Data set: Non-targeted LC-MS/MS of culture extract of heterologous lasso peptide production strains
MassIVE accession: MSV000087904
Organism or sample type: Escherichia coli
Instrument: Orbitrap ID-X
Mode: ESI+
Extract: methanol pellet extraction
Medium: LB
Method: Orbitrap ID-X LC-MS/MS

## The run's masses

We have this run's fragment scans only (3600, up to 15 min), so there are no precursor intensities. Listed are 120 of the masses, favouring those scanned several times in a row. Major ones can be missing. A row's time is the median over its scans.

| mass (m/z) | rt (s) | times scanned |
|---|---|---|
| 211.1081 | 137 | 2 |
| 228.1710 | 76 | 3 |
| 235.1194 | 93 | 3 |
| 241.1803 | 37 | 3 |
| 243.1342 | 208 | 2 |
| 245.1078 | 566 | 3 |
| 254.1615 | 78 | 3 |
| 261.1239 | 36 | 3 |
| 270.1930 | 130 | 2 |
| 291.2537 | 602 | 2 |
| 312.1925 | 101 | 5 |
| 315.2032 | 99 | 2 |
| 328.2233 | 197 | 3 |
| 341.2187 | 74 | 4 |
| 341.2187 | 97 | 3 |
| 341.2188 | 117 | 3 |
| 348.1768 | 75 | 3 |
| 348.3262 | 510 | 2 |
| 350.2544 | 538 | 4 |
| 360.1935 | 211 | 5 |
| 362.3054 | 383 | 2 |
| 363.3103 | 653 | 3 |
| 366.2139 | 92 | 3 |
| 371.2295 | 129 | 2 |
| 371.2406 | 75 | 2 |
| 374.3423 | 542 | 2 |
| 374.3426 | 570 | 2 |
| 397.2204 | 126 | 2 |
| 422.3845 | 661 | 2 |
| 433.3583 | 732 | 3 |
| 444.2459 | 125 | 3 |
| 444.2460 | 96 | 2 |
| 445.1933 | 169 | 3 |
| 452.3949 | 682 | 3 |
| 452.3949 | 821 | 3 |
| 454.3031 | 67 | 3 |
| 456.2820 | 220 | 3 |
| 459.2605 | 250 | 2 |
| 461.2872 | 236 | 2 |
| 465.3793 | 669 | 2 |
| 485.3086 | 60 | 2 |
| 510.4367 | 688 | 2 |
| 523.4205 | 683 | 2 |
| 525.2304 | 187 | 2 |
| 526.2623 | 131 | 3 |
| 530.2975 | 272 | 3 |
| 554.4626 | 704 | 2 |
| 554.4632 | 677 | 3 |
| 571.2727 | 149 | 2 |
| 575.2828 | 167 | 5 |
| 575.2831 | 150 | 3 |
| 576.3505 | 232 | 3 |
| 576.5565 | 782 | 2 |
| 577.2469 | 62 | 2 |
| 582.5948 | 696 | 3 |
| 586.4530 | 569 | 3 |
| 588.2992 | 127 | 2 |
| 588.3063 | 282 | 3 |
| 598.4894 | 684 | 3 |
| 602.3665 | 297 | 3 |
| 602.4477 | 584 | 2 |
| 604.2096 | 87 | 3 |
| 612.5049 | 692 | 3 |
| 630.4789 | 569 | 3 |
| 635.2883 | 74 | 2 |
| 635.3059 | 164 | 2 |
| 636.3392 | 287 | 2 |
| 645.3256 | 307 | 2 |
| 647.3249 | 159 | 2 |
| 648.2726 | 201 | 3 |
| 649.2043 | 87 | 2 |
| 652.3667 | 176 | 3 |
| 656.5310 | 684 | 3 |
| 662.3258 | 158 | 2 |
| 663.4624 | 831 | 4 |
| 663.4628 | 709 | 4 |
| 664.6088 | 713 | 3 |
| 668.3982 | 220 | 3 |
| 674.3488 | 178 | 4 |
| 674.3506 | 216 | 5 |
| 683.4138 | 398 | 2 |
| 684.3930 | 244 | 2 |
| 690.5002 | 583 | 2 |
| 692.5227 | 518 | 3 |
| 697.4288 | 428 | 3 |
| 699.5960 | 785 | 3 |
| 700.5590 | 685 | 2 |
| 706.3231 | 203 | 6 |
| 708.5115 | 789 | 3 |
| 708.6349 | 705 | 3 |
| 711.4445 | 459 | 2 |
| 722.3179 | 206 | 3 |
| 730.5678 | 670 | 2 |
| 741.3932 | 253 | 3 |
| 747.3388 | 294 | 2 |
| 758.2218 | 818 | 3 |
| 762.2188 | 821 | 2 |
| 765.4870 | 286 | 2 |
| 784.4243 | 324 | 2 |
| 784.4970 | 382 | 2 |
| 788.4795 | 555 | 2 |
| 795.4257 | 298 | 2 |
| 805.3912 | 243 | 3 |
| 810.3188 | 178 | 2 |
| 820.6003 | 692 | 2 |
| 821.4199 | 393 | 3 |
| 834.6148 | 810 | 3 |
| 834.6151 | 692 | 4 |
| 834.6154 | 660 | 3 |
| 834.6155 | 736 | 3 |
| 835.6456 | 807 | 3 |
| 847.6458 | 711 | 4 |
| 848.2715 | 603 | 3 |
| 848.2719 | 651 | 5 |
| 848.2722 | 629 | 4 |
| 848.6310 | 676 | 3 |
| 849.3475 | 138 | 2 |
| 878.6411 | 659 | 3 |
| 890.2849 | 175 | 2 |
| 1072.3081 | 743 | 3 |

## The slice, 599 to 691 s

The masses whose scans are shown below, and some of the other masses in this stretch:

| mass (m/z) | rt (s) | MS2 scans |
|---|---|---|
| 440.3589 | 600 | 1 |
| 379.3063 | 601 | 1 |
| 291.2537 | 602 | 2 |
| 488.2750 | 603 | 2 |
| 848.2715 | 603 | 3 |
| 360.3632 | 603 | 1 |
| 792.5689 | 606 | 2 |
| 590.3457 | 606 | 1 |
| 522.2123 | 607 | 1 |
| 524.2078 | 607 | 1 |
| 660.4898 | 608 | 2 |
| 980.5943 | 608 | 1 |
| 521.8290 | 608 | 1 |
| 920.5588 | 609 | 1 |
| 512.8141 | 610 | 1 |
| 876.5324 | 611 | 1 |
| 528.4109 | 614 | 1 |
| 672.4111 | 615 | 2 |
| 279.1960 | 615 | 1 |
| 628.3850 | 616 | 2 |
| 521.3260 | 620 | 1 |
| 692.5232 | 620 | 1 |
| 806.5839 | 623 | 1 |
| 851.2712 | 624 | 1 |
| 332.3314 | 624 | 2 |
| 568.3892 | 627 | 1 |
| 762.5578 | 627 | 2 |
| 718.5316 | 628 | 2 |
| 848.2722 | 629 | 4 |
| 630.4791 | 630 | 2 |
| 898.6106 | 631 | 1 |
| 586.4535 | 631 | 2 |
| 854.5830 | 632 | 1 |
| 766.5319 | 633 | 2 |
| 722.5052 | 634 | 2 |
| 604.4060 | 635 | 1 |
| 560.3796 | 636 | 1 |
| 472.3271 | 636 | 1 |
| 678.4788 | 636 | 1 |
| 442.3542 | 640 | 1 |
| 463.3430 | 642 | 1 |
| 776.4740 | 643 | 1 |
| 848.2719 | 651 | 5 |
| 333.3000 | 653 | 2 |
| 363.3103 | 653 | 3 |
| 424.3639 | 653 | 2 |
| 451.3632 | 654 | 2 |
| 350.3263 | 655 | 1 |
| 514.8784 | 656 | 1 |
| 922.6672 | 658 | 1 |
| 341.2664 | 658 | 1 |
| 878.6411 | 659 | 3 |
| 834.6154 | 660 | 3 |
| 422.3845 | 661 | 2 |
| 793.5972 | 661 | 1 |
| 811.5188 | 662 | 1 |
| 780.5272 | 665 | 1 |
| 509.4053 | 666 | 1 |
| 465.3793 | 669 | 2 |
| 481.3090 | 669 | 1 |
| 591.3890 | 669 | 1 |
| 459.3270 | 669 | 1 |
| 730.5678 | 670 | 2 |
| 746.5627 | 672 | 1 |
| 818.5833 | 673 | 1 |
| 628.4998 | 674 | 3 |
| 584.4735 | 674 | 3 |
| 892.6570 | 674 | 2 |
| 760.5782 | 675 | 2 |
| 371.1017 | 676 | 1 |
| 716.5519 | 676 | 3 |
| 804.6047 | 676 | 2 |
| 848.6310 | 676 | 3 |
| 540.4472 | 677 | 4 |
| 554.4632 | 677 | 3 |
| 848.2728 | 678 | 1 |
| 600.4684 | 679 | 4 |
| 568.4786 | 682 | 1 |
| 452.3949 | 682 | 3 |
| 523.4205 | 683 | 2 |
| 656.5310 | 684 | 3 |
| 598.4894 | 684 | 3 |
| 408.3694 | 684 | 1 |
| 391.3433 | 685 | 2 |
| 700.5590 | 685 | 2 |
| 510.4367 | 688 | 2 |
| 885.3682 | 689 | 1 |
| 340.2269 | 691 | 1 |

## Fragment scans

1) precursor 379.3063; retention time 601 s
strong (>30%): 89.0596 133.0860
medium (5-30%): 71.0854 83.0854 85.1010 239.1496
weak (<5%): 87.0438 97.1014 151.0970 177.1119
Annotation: Tentatively 2-[2-[2-[2-(2-decoxyethoxy)ethoxy]ethoxy]ethoxy]ethanol, CCCCCCCCCCOCCOCCOCCOCCOCCO or a related isomer (C20H42O6, [M+H]+). Class: Organooxygen compounds.
Peak assignments: 71.0854: C5H11+; 83.0854: C6H11+; 85.1010: C6H13+; 89.0596: C4H9O2+; 133.0860: C6H13O3+; 177.1119: C8H17O4+; 239.1496: C10H23O6+

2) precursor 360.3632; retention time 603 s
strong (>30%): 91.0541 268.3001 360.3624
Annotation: Cetalkonium, CCCCCCCCCCCCCCCC[N+](C)(C)Cc1ccccc1 or a close isomer (C25H46N, [M]+).
Peak assignments: 91.0541: C7H7+; 268.3001: C18H38N+ (C7H8 lost); 360.3624: precursor

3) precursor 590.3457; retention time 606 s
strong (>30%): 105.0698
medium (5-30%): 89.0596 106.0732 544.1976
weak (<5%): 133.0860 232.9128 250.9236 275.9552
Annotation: By mass alone: 105.0698 C8H9+, 89.0596 C4H9O2+.

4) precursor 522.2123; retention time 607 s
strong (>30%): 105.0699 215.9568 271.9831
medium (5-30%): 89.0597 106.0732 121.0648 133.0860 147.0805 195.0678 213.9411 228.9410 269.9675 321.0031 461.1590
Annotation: By mass alone: 133.0860 C6H13O3+, 121.0648 C8H9O+, 105.0699 C8H9+, 89.0597 C4H9O2+. Commonly read as 89.0597 (polyethylene glycol unit), though other structures fit. Candidate ion formulas, none certain: C21H36N3O10S+, score 0.33.

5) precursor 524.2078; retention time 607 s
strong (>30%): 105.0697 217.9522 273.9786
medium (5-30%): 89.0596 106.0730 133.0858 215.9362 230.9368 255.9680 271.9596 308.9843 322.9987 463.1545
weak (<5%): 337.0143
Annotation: By mass alone: 133.0858 C6H13O3+, 105.0697 C8H9+, 89.0596 C4H9O2+.

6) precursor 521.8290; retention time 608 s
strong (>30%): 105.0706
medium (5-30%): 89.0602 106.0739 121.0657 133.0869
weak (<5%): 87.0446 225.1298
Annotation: By mass alone: 105.0706 C8H9+, 89.0602 C4H9O2+. Commonly read as 89.0602 (polyethylene glycol unit), though other structures fit.

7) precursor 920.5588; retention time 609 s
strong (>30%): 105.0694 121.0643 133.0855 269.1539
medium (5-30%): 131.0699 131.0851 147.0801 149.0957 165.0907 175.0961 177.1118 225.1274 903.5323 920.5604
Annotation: Ion formula probably C46H82NO17+.
Peak assignments: 105.0694: C8H9+; 121.0643: C8H9O+; 131.0699: C6H11O3+; 131.0851: C10H11+; 133.0855: C6H13O3+; 147.0801: C10H11O+; 149.0957: C10H13O+; 165.0907: C10H13O2+; 175.0961: C8H15O4+; 177.1118: C8H17O4+; 225.1274: C16H17O+; 269.1539: C18H21O2+; 903.5323: C46H79O17+ (NH3 lost); 920.5604: precursor

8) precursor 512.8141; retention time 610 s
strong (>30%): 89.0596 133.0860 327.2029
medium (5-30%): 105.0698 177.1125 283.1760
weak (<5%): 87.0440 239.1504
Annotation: By mass alone: 133.0860 C6H13O3+, 105.0698 C8H9+, 89.0596 C4H9O2+. Commonly read as 133.0860 (polyethylene glycol unit), 89.0596 (polyethylene glycol unit), though other structures fit.

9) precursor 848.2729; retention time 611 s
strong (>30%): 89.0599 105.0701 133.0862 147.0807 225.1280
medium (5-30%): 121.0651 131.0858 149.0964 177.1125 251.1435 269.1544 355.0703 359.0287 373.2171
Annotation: Likely siloxane background ion. This scan alone may not settle the call.

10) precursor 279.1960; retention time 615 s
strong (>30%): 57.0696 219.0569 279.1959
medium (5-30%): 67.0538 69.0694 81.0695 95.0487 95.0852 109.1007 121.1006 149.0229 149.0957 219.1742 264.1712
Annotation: Neutral losses: C2H4O2 to 219.1742. By mass alone: 121.1006 C9H13+, 109.1007 C8H13+, 95.0852 C7H11+, 81.0695 C6H9+, 69.0694 C5H9+, 67.0538 C5H7+, 57.0696 C4H9+.

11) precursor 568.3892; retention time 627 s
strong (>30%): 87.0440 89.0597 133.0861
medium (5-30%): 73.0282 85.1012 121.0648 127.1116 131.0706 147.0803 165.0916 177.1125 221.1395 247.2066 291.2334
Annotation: By mass alone: 165.0916 C10H13O2+, 133.0861 C6H13O3+, 131.0706 C6H11O3+, 127.1116 C8H15O+, 121.0648 C8H9O+, 89.0597 C4H9O2+, 87.0440 C4H7O2+, 85.1012 C6H13+, 73.0282 C3H5O2+. Commonly read as 133.0861 (polyethylene glycol unit), 89.0597 (polyethylene glycol unit), though other structures fit.

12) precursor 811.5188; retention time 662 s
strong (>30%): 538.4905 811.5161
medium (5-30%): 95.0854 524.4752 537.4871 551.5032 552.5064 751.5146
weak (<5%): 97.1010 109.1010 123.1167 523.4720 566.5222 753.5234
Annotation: Ion formula probably C39H80KO14+. Another ion of the same compound would help confirm this.

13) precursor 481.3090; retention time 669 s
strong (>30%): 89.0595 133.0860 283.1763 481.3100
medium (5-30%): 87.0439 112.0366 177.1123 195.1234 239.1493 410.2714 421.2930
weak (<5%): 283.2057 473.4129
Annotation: By mass alone: 133.0860 C6H13O3+, 89.0595 C4H9O2+, 87.0439 C4H7O2+. Commonly read as 133.0860 (polyethylene glycol unit), 89.0595 (polyethylene glycol unit), though other structures fit.

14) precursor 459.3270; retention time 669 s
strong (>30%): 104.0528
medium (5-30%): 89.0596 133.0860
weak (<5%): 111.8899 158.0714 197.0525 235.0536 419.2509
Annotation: Ion formula probably C24H47N2O4S+.
Peak assignments: 104.0528: C4H10NS+

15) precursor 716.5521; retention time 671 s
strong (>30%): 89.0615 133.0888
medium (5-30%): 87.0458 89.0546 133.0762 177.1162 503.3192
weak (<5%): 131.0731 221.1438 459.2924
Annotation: Ion formula probably C36H78NO12+. This scan alone may not settle the call. Some main peaks are unassigned, so the spectrum may be mixed.

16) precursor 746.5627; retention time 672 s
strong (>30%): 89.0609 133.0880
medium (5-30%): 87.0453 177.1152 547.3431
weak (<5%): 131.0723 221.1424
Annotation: Ion formula probably C37H80NO13+.

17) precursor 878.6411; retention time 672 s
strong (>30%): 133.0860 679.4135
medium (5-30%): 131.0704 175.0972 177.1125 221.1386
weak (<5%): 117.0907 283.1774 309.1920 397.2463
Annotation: Ion formula probably C43H92NO16+.
Possible structures for C43H88O16 [M+NH4]+ (probability): 0.32 CCCCCCCCCCCCCOCCOCCOCCOCCOCCOCCOCCOCCOCCOCCOCCOCCOCCOCCOCCO; 0.68 none of these
Peak assignments: 131.0704: C6H11O3+; 133.0860: C6H13O3+; 175.0972: C8H15O4+; 177.1125: C8H17O4+; 221.1386: C10H21O5+; 309.1920: C14H29O7+; 679.4135: C30H63O16+

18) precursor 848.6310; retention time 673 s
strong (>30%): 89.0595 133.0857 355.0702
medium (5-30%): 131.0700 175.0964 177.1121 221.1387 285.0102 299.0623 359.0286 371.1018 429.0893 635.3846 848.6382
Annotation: Likely siloxane background ion.

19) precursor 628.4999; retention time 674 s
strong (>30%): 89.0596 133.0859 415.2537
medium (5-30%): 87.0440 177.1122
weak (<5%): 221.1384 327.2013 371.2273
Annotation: Tentatively CCCCCCCCCCCCCCOCCOCCOCCOCCOCCOCCOCCOCCOCCO or a related isomer (C32H66O10, [M+NH4]+). Class: Organooxygen compounds.
Peak assignments: 87.0440: C4H7O2+; 89.0596: C4H9O2+; 133.0859: C6H13O3+; 177.1122: C8H17O4+; 415.2537: C18H39O10+

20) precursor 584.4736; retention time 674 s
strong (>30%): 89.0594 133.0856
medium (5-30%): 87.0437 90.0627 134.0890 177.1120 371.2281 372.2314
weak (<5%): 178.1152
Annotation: Tentatively CCCCCCCCCCCCCCOCCOCCOCCOCCOCCOCCOCCOCCO or a related isomer (C30H62O9, [M+NH4]+). Class: Organooxygen compounds.
Peak assignments: 87.0437: C4H7O2+; 89.0594: C4H9O2+; 133.0856: C6H13O3+; 177.1120: C8H17O4+; 371.2281: C16H35O9+

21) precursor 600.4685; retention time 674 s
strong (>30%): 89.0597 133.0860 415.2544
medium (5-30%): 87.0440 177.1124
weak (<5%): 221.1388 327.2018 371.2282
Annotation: Likely Polidocanol, CCCCCCCCCCCCOCCOCCOCCOCCOCCOCCOCCOCCOCCO or a close isomer (C30H62O10, [M+NH4]+).
Peak assignments: 87.0440: C4H7O2+; 89.0597: C4H9O2+; 133.0860: C6H13O3+; 177.1124: C8H17O4+; 415.2544: C18H39O10+

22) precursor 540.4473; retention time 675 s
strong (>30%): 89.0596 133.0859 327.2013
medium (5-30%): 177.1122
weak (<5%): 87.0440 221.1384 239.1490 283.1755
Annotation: Tentatively CCCCCCCCCCCCCCOCCOCCOCCOCCOCCOCCOCCO or a related isomer (C28H58O8, [M+NH4]+).
Peak assignments: 87.0440: C4H7O2+; 239.1490: C10H23O6+; 283.1755: C12H27O7+; 327.2013: C14H31O8+

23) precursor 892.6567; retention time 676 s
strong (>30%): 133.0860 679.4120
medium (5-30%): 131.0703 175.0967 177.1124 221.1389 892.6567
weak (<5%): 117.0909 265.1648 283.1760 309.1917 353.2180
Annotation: Ion formula probably C44H94NO16+.
Possible structures for C44H90O16 [M+NH4]+ (probability): 0.26 CCCCCCCCCCCCCCOCCOCCOCCOCCOCCOCCOCCOCCOCCOCCOCCOCCOCCOCCOCCO; 0.74 none of these
Peak assignments: 131.0703: C6H11O3+; 133.0860: C6H13O3+; 175.0967: C8H15O4+; 177.1124: C8H17O4+; 221.1389: C10H21O5+; 309.1917: C14H29O7+; 679.4120: C30H63O16+; 892.6567: precursor

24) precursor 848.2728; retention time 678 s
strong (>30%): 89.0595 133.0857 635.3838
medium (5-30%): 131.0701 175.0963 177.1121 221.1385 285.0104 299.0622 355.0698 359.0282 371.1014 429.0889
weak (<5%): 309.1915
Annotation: Likely siloxane background ion. This scan alone may not settle the call.

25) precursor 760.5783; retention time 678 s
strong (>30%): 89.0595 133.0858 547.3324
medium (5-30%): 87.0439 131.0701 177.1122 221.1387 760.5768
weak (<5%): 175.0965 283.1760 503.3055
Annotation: C38H82NO13+; most likely C38H78O13 as [M+NH4]+. No structure assigned.
Possible structures for C38H78O13 [M+NH4]+ (probability): 0.36 CCCCCCCCCCCCCCOCCOCCOCCOCCOCCOCCOCCOCCOCCOCCOCCOCCO; 0.03 CCCCCCCCCCCCC(C)OCCOCCOCCOCCOCCOCCOCCOCCOCCOCCOCCOCCO (in silico); 0.61 none of these
Peak assignments: 87.0439: C4H7O2+; 89.0595: C4H9O2+; 131.0701: C6H11O3+; 133.0858: C6H13O3+; 177.1122: C8H17O4+; 221.1387: C10H21O5+; 503.3055: C22H47O12+; 547.3324: C24H51O13+; 760.5768: precursor

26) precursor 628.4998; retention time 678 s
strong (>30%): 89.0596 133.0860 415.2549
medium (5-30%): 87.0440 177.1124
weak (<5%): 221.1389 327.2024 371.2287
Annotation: Tentatively CCCCCCCCCCCCCCOCCOCCOCCOCCOCCOCCOCCOCCOCCO or a related isomer (C32H66O10, [M+NH4]+). Class: Organooxygen compounds.
Peak assignments: 87.0440: C4H7O2+; 89.0596: C4H9O2+; 133.0860: C6H13O3+; 177.1124: C8H17O4+; 415.2549: C18H39O10+

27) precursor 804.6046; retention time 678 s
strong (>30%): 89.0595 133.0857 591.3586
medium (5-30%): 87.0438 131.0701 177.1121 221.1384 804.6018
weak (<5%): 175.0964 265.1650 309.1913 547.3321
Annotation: Ion formula probably C40H86NO14+.
Possible structures for C40H82O14 [M+NH4]+ (probability): 0.42 CCCCCCCCCCCCCCOCCOCCOCCOCCOCCOCCOCCOCCOCCOCCOCCOCCOCCO; 0.58 none of these
Peak assignments: 87.0438: C4H7O2+; 89.0595: C4H9O2+; 131.0701: C6H11O3+; 133.0857: C6H13O3+; 175.0964: C8H15O4+; 177.1121: C8H17O4+; 221.1384: C10H21O5+; 591.3586: C26H55O14+; 804.6018: precursor

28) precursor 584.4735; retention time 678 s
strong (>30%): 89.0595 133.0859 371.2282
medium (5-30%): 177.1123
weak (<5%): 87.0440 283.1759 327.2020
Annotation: Tentatively CCCCCCCCCCCCCCOCCOCCOCCOCCOCCOCCOCCOCCO or a related isomer (C30H62O9, [M+NH4]+).
Peak assignments: 87.0440: C4H7O2+; 89.0595: C4H9O2+; 133.0859: C6H13O3+; 177.1123: C8H17O4+; 371.2282: C16H35O9+

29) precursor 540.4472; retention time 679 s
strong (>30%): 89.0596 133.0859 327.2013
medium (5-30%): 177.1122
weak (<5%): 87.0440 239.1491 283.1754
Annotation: Tentatively CCCCCCCCCCCCCCOCCOCCOCCOCCOCCOCCOCCO or a related isomer (C28H58O8, [M+NH4]+).
Peak assignments: 239.1491: C10H23O6+; 283.1754: C12H27O7+; 327.2013: C14H31O8+

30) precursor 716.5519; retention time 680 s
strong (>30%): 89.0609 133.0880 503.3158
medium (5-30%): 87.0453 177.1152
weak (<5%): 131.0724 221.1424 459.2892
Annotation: Ion formula probably C36H78NO12+. This scan alone may not settle the call.

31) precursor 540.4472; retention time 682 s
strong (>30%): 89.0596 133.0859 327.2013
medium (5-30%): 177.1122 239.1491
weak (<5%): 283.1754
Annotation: Tentatively CCCCCCCCCCCCCCOCCOCCOCCOCCOCCOCCOCCO or a related isomer (C28H58O8, [M+NH4]+).
Peak assignments: 239.1491: C10H23O6+; 283.1754: C12H27O7+; 327.2013: C14H31O8+

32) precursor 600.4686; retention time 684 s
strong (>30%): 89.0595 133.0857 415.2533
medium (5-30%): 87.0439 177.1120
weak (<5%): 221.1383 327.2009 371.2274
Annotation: Likely Polidocanol, CCCCCCCCCCCCOCCOCCOCCOCCOCCOCCOCCOCCOCCO or a close isomer (C30H62O10, [M+NH4]+). Class: Organooxygen compounds.
Peak assignments: 87.0439: C4H7O2+; 89.0595: C4H9O2+; 133.0857: C6H13O3+; 177.1120: C8H17O4+; 415.2533: C18H39O10+

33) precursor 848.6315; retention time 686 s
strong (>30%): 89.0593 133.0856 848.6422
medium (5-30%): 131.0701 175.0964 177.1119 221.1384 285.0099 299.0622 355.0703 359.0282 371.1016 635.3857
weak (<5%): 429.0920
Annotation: Ion formula probably C42H90NO15+.
Possible structures for C42H86O15 [M+NH4]+ (probability): 0.46 CCCCCCCCCCCCCCOCCOCCOCCOCCOCCOCCOCCOCCOCCOCCOCCOCCOCCOCCO; 0.54 none of these
Peak assignments: 89.0593: C4H9O2+; 131.0701: C6H11O3+; 133.0856: C6H13O3+; 175.0964: C8H15O4+; 177.1119: C8H17O4+; 221.1384: C10H21O5+; 285.0099: C7H9O12+; 635.3857: C28H59O15+

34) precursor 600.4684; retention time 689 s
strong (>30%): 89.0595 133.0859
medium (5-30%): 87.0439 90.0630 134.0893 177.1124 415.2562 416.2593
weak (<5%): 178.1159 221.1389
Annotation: Likely Polidocanol, CCCCCCCCCCCCOCCOCCOCCOCCOCCOCCOCCOCCOCCO or a close isomer (C30H62O10, [M+NH4]+). Class: Organooxygen compounds.
Peak assignments: 87.0439: C4H7O2+; 89.0595: C4H9O2+; 133.0859: C6H13O3+; 177.1124: C8H17O4+

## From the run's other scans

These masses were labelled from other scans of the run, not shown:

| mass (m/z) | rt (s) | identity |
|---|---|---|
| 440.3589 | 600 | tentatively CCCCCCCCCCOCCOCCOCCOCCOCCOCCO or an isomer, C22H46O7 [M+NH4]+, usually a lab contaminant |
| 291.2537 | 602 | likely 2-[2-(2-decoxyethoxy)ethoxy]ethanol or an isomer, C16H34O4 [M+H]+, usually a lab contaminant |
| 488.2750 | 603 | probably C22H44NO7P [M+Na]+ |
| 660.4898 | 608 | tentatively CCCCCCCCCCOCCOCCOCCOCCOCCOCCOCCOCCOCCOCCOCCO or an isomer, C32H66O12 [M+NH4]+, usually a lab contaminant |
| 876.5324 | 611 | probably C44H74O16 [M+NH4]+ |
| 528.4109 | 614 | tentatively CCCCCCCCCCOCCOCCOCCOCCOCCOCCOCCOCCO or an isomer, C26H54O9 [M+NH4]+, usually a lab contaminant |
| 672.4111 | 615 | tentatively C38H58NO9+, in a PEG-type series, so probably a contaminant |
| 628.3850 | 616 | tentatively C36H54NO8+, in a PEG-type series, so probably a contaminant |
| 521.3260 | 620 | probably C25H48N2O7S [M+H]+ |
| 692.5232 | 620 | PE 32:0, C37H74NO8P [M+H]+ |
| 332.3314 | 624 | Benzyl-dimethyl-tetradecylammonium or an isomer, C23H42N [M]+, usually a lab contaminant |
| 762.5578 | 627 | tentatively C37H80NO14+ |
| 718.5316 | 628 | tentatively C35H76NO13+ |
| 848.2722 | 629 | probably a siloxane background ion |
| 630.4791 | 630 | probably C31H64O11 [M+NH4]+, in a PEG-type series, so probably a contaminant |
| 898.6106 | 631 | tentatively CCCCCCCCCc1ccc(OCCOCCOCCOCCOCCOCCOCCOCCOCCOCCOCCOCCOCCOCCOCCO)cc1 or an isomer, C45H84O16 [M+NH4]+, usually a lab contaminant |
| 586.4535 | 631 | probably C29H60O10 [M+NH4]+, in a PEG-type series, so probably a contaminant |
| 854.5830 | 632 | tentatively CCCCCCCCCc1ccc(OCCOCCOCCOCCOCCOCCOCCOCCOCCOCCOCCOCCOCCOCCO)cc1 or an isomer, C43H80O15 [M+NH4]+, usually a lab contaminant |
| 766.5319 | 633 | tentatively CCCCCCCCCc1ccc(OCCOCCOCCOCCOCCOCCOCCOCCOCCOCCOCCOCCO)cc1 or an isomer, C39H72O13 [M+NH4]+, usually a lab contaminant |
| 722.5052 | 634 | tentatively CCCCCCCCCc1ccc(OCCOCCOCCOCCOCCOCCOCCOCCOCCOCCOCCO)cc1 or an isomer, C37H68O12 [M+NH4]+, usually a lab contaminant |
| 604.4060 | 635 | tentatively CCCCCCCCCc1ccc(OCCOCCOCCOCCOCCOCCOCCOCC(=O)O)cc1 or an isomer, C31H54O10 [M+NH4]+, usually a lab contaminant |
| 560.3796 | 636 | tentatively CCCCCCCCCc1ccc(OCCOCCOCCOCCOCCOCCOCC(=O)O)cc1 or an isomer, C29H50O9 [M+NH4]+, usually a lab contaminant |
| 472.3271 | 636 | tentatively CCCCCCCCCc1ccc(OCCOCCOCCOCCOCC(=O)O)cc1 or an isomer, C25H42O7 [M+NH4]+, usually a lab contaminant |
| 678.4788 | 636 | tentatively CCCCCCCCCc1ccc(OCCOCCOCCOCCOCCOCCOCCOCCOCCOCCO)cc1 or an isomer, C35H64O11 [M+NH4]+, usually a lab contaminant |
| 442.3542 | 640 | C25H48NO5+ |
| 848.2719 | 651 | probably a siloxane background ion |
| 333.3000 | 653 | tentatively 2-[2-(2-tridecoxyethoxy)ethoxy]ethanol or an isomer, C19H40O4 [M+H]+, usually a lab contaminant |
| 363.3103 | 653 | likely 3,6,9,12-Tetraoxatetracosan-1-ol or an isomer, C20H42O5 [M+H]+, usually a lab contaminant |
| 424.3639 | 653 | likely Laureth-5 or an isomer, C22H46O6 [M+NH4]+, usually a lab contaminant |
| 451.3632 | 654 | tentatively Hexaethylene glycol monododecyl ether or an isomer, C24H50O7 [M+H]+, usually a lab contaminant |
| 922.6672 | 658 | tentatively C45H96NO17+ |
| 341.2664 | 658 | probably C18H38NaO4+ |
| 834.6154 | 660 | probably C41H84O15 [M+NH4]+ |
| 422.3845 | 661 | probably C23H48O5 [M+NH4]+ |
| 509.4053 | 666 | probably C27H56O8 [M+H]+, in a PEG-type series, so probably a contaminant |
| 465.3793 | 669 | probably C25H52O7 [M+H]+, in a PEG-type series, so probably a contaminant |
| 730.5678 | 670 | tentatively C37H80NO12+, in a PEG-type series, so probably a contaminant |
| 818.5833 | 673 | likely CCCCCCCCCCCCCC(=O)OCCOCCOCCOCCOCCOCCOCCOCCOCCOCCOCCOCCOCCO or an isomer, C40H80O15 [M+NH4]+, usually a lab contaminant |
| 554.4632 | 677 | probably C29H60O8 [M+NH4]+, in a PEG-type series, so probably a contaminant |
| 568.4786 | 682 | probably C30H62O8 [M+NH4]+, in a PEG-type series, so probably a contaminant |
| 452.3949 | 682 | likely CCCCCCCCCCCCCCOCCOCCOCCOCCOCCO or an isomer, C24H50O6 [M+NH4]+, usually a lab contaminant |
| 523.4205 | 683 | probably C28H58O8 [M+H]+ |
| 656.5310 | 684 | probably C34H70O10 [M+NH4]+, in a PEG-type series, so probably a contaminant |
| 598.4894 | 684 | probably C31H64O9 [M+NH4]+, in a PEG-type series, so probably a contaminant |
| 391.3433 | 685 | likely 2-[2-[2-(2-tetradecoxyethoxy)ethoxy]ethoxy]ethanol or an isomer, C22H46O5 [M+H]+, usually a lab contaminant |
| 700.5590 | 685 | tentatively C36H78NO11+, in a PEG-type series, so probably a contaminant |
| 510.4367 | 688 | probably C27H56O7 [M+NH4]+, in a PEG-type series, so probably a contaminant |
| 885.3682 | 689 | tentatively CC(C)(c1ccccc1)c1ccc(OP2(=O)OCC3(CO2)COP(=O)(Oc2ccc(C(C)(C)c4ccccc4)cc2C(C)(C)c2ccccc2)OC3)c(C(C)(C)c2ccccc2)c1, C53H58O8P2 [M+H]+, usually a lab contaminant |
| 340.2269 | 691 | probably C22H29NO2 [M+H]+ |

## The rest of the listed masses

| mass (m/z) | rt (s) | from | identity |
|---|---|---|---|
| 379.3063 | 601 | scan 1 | tentatively 2-[2-[2-[2-(2-decoxyethoxy)ethoxy]ethoxy]ethoxy]ethanol or an isomer, C20H42O6 [M+H]+, usually a lab contaminant |
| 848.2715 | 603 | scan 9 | probably a siloxane background ion |
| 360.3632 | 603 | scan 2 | Cetalkonium or an isomer, C25H46N [M]+, usually a lab contaminant |
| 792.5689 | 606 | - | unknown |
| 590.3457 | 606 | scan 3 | unknown |
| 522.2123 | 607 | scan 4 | unknown |
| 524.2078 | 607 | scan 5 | unknown |
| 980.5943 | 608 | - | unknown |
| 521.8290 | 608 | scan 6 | unknown |
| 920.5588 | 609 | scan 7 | tentatively C46H82NO17+ |
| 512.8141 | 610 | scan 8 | unknown |
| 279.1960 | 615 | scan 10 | unknown |
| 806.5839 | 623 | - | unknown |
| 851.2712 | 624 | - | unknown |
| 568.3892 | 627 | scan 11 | unknown |
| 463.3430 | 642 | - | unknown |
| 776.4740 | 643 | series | probably an ethoxylated polymer, one of a series with steps of C2H4O |
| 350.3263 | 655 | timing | probably [M+NH4]+ of the molecule that gives 333.3000 (tentatively 2-[2-(2-tridecoxyethoxy)ethoxy]ethanol or an isomer), usually a lab contaminant |
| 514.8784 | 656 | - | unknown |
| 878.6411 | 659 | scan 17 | tentatively C43H92NO16+ |
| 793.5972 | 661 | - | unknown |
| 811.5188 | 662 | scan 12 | tentatively C39H80KO14+ |
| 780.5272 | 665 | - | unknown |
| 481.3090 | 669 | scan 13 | unknown |
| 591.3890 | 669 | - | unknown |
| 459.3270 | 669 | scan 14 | tentatively C24H47N2O4S+ |
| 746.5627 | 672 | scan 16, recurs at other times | tentatively C37H80NO13+ (perhaps background, or a peak's tail) |
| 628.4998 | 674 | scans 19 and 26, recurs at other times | tentatively CCCCCCCCCCCCCCOCCOCCOCCOCCOCCOCCOCCOCCOCCO or an isomer, C32H66O10 [M+NH4]+, usually a lab contaminant (perhaps background, or a peak's tail) |
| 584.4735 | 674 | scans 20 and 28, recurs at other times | tentatively CCCCCCCCCCCCCCOCCOCCOCCOCCOCCOCCOCCOCCO or an isomer, C30H62O9 [M+NH4]+, usually a lab contaminant (perhaps background, or a peak's tail) |
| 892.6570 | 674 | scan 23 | tentatively C44H94NO16+ |
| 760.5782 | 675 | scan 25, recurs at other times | probably C38H78O13 [M+NH4]+ (perhaps background, or a peak's tail) |
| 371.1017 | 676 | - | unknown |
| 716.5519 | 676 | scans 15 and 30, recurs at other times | tentatively C36H78NO12+ (the spectrum may be mixed) (perhaps background, or a peak's tail) |
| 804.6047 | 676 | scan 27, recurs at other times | tentatively C40H86NO14+ (perhaps background, or a peak's tail) |
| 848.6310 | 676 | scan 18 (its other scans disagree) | probably a siloxane background ion |
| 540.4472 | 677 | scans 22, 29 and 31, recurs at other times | tentatively CCCCCCCCCCCCCCOCCOCCOCCOCCOCCOCCOCCO or an isomer, C28H58O8 [M+NH4]+, usually a lab contaminant (perhaps background, or a peak's tail) |
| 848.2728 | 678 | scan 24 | probably a siloxane background ion |
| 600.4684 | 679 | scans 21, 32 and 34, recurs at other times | likely Polidocanol or an isomer, C30H62O10 [M+NH4]+, usually a lab contaminant (perhaps background, or a peak's tail) |
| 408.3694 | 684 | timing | probably [M+NH4]+ of the molecule that gives 391.3433 (C22H46O5), usually a lab contaminant |

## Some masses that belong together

- At 653 s, 2 masses probably come from one molecule, tentatively 2-[2-(2-tridecoxyethoxy)ethoxy]ethanol or an isomer (C19H40O4), usually a lab contaminant: 333.3000 [M+H]+ and 350.3263 [M+NH4]+.
- At 685 s, 2 masses probably come from one molecule, likely 2-[2-[2-(2-tetradecoxyethoxy)ethoxy]ethoxy]ethanol or an isomer (C22H46O5), usually a lab contaminant: 391.3433 [M+H]+ and 408.3694 [M+NH4]+.